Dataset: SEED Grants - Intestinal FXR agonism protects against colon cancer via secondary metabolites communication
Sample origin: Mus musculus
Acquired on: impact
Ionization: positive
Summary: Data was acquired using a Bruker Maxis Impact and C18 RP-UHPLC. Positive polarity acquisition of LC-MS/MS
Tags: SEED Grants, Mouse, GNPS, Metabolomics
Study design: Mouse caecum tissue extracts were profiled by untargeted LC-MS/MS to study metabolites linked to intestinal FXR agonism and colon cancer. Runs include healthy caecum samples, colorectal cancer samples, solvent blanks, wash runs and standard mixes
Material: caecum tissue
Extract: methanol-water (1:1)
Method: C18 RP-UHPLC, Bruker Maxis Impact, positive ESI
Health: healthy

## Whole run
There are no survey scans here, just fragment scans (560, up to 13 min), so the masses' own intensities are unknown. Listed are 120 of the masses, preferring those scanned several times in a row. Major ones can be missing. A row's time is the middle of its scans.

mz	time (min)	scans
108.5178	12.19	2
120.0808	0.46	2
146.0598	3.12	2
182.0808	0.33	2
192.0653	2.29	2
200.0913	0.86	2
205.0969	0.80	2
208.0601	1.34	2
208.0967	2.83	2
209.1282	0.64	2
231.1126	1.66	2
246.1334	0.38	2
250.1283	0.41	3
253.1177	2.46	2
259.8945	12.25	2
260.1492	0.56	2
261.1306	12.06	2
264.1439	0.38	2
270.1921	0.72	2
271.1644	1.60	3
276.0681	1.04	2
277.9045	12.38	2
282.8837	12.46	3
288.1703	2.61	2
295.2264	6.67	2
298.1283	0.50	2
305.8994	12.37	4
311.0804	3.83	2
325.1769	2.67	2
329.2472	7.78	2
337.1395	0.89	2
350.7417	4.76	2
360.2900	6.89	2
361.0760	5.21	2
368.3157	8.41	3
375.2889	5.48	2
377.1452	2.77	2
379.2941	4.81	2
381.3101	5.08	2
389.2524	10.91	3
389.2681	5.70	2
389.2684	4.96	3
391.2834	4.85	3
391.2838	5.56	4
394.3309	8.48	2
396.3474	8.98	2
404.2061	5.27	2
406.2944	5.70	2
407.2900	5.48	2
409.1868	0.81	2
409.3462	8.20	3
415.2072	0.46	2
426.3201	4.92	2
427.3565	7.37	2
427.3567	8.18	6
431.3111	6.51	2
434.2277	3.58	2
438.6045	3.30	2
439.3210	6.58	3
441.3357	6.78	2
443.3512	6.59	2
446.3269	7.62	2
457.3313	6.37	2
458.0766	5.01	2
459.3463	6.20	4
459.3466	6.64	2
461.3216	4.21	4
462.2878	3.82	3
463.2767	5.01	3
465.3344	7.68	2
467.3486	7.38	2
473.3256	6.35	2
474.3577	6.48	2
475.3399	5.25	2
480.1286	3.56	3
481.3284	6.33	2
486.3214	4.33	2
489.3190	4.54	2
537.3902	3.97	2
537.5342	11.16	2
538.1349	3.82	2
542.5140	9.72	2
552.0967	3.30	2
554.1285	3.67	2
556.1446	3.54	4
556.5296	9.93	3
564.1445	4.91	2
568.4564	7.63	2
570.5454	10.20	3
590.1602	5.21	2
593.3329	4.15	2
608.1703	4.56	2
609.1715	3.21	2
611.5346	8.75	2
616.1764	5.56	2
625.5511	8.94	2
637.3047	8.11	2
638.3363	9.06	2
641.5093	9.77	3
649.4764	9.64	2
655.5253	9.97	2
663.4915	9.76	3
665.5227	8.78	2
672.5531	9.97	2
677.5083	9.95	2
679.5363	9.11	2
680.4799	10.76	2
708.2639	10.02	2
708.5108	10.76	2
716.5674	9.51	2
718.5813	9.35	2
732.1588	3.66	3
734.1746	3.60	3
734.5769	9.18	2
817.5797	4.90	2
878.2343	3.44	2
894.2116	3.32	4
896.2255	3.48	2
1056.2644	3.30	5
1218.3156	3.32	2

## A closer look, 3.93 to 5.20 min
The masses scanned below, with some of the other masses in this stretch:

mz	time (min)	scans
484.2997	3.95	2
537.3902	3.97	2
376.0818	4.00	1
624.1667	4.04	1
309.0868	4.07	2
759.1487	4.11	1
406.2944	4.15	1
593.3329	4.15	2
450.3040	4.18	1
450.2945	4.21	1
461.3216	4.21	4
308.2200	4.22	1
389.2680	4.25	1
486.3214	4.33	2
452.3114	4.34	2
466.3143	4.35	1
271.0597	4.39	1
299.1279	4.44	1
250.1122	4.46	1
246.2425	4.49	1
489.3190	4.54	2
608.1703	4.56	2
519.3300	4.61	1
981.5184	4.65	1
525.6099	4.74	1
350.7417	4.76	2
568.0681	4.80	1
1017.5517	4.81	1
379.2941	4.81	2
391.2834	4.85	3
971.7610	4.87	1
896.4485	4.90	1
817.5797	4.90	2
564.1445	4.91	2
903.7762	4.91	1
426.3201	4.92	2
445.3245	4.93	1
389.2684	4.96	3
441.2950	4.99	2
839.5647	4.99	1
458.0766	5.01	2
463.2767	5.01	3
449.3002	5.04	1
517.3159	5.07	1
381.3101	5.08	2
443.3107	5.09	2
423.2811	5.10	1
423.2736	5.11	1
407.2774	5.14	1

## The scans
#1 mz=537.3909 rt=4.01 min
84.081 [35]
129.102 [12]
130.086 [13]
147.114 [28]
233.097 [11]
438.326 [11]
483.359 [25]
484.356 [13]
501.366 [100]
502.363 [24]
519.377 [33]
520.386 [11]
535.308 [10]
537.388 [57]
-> Ion formula probably C30H53N2O6+. Confidence 0.80. Likely class: Steroids and steroid derivatives.

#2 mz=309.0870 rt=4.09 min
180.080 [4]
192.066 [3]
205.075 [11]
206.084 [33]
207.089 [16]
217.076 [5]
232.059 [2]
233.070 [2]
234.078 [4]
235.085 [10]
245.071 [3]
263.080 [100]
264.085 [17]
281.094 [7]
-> Likely Flazin, O=C(O)c1cc2c([nH]c3ccccc32)c(-c2ccc(CO)o2)n1 (C17H12N2O4, [M+H]+). Confidence 0.81. Likely class: Harmala alkaloids.
Possible structures for C17H12N2O4 [M+H]+ (probability):
Flazin, O=C(O)c1cc2c([nH]c3ccccc32)c(-c2ccc(CO)o2)n1 0.81
something else 0.19

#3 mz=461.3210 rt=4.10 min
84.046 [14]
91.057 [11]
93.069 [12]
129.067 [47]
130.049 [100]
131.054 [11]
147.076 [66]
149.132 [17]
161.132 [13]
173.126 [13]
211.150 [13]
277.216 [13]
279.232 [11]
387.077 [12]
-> Low-mass fragments fit 161.132 C12H17+, 149.132 C11H17+, 147.076 C5H11N2O3+, 130.049 C5H8NO3+.

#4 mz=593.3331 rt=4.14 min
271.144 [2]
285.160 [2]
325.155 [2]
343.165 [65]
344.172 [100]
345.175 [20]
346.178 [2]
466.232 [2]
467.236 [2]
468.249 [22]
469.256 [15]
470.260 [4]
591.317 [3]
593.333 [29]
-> Ion C33H45N4O6+, likely [M+H]+ of C33H44N4O6; structure open. Confidence 0.74. Likely class: Tetrapyrroles and derivatives.
Possible structures for C33H44N4O6 [M+H]+ (probability):
CCC1=C(C)C(Cc2[nH]c(C=C3N=C(CC4NC(=O)C(C)C4CC)C(C)=C3CCC(=O)O)c(CCC(=O)O)c2C)NC1=O (in silico) 0.16
something else 0.84

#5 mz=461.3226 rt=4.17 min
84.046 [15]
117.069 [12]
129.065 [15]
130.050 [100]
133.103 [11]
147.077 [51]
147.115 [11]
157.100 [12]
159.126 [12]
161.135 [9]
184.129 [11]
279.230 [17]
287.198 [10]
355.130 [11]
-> Low-mass fragments fit 130.050 C5H8NO3+, 129.065 C5H9N2O2+, 117.069 C9H9+.

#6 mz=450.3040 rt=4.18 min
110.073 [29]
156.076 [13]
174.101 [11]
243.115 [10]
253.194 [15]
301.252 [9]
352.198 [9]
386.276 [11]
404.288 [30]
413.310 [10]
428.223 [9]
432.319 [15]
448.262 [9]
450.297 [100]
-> Low-mass fragments fit 156.076 C6H10N3O2+.

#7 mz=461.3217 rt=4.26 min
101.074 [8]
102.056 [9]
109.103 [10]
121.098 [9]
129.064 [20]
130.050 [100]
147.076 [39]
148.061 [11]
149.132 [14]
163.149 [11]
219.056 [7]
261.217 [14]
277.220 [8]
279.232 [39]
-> Ion formula probably C23H45N2O7+. Confidence 0.56. Likely class: Carboxylic acids and derivatives.

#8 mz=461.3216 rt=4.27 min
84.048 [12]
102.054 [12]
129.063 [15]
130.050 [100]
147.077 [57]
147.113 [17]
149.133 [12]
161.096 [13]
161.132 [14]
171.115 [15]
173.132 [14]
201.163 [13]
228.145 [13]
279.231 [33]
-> Low-mass fragments fit 173.132 C13H17+, 161.132 C12H17+, 149.133 C11H17+, 147.077 C5H11N2O3+, 130.050 C5H8NO3+.

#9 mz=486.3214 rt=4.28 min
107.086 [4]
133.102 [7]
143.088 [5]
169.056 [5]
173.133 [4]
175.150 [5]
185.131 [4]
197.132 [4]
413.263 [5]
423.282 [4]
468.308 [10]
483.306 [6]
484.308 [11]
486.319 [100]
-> Ion formula probably C29H44NO5+.

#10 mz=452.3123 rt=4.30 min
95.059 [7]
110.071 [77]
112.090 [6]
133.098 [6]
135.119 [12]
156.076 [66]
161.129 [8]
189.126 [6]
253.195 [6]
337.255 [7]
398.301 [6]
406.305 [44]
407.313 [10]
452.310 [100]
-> Ion C24H42N3O5+, likely [M+H]+ of C24H41N3O5; structure open. This scan alone may not settle the call. Confidence 0.73.
Possible structures for C24H41N3O5 [M+H]+ (probability):
O=C(O)CCCCCCCCCCCCCCCCC(=O)NC(Cc1cnc[nH]1)C(=O)O (in silico) 0.17
something else 0.83

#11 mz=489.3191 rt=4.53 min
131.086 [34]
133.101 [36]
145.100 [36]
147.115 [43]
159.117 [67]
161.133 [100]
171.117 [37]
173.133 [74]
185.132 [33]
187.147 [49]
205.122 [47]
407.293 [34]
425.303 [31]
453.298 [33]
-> Ion C29H45O6+, likely [M+H]+ of C29H44O6; structure open. Confidence 0.79.
Possible structures for C29H44O6 [M+H]+ (probability):
CC1(C)CCC2(C(=O)O)CCC3=C(CCC4C3(C)CCC3C4(C)CC(O)C(O)C3(C)C(=O)O)C2C1 0.28
something else 0.72

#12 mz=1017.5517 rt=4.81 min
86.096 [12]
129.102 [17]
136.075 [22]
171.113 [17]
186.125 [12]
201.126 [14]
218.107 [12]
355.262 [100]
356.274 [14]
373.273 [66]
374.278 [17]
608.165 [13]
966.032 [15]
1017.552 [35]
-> Ion formula probably C52H86N2NaO12S2+. Another ion of the same compound would help confirm this. Confidence 0.63.

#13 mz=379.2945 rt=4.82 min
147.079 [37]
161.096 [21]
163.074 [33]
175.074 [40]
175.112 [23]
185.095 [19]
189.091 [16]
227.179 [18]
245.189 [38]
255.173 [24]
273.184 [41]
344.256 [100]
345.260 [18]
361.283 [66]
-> Ion formula probably C22H39N2O3+.

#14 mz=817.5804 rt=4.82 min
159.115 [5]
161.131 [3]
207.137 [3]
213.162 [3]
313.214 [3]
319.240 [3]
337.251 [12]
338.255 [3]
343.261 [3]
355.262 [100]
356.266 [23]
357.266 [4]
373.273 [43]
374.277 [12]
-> Composition C48H81O10+; not identified further. Confidence 1.00. Likely class: Steroids and steroid derivatives.

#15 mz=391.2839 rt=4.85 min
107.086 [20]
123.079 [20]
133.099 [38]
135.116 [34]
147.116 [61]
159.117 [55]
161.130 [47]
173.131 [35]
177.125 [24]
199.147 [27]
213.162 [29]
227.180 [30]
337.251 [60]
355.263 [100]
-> Composition C24H39O4+; not identified further. This scan alone may not settle the call.

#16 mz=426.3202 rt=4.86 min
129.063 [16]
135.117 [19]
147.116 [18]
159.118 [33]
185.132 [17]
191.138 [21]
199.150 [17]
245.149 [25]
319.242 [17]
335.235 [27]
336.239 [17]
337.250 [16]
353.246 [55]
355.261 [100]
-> Composition C24H44NO5+; not identified further.

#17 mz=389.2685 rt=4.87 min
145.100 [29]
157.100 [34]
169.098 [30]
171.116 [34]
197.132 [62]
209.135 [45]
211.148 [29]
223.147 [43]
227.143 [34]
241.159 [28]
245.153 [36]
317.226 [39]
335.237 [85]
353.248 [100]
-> Composition C24H37O4+; not identified further.

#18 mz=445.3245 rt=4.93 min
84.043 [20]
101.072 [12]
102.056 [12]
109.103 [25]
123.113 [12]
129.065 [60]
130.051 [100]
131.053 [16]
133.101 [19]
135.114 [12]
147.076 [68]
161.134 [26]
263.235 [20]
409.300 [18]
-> Low-mass fragments fit 147.076 C5H11N2O3+, 133.101 C10H13+, 129.065 C5H9N2O2+, 102.056 C4H8NO2+.

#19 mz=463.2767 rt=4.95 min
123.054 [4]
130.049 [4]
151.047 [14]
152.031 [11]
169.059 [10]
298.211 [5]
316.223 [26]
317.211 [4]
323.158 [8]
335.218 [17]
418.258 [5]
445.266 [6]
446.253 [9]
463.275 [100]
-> Ion formula probably C23H40N2NaO6+. Confidence 0.84. Likely class: Carboxylic acids and derivatives.

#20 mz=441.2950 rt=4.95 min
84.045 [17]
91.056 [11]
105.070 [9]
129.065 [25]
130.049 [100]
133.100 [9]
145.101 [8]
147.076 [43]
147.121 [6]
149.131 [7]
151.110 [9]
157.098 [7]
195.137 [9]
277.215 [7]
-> Ion C23H41N2O6+, likely [M+H]+ of C23H40N2O6; structure open. Confidence 0.87. Likely class: Carboxylic acids and derivatives.

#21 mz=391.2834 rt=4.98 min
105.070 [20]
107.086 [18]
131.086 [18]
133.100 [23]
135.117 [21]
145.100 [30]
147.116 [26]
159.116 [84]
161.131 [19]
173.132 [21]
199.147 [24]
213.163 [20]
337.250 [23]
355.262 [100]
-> Ion C24H39O4+, likely [M+H]+ of C24H38O4; structure open. Confidence 0.80. Likely class: Steroids and steroid derivatives.
Possible structures (probability):
CC(CCC(=O)O)C1CCC2C3CC(=O)C4CC(O)CCC4(C)C3CCC12C as [M+H]+ 0.16
3beta,7beta-Dihydroxychol-5-en-24-oic Acid, CC(CCC(=O)O)C1CCC2C3C(O)C=C4CC(O)CCC4(C)C3CCC12C as [M+H]+ 0.06
Muricholic acid, CC(CCC(=O)O)C1CCC2C3C(O)C(O)C4CC(O)CCC4(C)C3CCC12C as [M+H-H2O]+ 0.04
12alpha-hydroxy-3-oxo-5beta-cholan-24-oate, CC(CCC(=O)O)C1CCC2C3CCC4CC(=O)CCC4(C)C3CC(O)C12C as [M+H]+ 0.04
something else 0.70

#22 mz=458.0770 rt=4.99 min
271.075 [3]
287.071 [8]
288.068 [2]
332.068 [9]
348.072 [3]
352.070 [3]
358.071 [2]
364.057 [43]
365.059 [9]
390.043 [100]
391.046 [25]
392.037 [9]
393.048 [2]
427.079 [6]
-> Candidate ion formulas, none certain: C22H15F3N3O3S+, score 0.55. If right, neutral C22H14F3N3O3S, [M+H]+.

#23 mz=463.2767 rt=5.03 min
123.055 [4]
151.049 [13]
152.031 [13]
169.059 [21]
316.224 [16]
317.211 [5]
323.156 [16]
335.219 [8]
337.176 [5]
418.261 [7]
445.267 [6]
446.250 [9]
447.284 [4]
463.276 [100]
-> Comes out with scan 20, and the two masses fit one molecule, C23H40N2O6, as [M+H]+ there and [M+Na]+ here. That would make the ion C23H40N2NaO6+.

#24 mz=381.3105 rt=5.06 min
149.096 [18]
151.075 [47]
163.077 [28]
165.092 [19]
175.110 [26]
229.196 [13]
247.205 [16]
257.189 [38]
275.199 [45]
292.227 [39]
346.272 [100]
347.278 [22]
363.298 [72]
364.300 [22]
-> Composition C22H41N2O3+; not identified further. This scan alone may not settle the call.

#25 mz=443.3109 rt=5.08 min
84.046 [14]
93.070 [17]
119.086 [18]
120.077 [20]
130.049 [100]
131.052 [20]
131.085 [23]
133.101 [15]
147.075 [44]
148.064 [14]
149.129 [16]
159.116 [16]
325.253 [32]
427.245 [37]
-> Ion formula probably C23H43N2O6+.

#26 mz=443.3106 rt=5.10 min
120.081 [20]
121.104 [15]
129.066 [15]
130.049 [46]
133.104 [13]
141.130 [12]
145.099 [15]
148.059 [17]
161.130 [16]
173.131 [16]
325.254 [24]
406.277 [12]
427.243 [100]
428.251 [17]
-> Low-mass fragments fit 130.049 C5H8NO3+, 129.066 C5H9N2O2+, 120.081 C8H10N+. Often a marker: 120.081 (phenylalanine immonium); isomers are possible.

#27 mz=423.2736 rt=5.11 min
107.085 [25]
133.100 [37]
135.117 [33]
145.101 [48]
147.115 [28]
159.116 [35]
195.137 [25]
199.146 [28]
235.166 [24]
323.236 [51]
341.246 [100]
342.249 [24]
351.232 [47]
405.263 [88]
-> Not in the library, but it fragments like 12-Ketolithocholic acid (CC(CCC(=O)O)C1CCC2C3CCC4CC(O)CCC4(C)C3CC(=O)C12C) offset by +31.9898 = +O2. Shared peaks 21, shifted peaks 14. Likely C24H38O6, observed as [M+H]+. The link is tentative.

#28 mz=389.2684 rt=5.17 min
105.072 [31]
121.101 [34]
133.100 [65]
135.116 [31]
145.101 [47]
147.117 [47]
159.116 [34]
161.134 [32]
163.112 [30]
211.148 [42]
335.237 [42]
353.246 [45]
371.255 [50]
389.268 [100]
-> Composition C24H37O4+; not identified further. Confidence 1.00. Likely class: Steroids and steroid derivatives.

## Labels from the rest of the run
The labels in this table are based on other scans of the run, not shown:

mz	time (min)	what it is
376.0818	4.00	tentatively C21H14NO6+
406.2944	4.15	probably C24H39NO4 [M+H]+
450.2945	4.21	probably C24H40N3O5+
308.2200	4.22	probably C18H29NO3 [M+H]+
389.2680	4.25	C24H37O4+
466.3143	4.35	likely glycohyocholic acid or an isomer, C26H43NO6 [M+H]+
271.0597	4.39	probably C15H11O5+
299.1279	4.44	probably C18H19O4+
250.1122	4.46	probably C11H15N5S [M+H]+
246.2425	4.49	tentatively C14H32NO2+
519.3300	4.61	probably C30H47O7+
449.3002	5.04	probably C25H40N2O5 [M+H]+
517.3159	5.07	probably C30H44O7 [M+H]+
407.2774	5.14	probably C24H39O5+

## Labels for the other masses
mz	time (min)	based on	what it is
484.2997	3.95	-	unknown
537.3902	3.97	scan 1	tentatively C30H53N2O6+
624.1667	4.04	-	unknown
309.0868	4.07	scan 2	likely Flazin, C17H12N2O4 [M+H]+
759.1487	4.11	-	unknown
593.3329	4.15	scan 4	probably C33H44N4O6 [M+H]+
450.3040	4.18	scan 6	unknown
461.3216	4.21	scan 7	tentatively C23H45N2O7+
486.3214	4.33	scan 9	tentatively C29H44NO5+
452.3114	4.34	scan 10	probably C24H41N3O5 [M+H]+
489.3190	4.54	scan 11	probably C29H44O6 [M+H]+
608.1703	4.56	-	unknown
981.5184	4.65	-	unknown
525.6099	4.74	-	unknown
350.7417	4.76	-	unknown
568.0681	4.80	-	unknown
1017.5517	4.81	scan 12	tentatively C52H86N2NaO12S2+
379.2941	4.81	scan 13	tentatively C22H39N2O3+
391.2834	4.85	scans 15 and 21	probably C24H38O4 [M+H]+
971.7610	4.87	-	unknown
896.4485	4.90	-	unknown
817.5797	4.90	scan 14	C48H81O10+
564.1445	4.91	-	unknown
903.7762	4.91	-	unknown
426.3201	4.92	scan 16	probably C24H44NO5+
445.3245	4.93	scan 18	unknown
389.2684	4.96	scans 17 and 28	probably C24H37O4+
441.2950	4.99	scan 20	probably C23H40N2O6 [M+H]+
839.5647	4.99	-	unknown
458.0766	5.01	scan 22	unknown
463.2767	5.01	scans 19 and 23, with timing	probably [M+Na]+ of the molecule that gives 441.2950 (C23H40N2O6)
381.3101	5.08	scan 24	probably C22H41N2O3+
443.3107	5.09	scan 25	tentatively C23H43N2O6+
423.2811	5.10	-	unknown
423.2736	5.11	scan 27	probably C24H38O6 [M+H]+

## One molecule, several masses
- At 4.99 min, 2 masses probably come from one molecule, C23H40N2O6: 441.2950 [M+H]+ and 463.2767 [M+Na]+.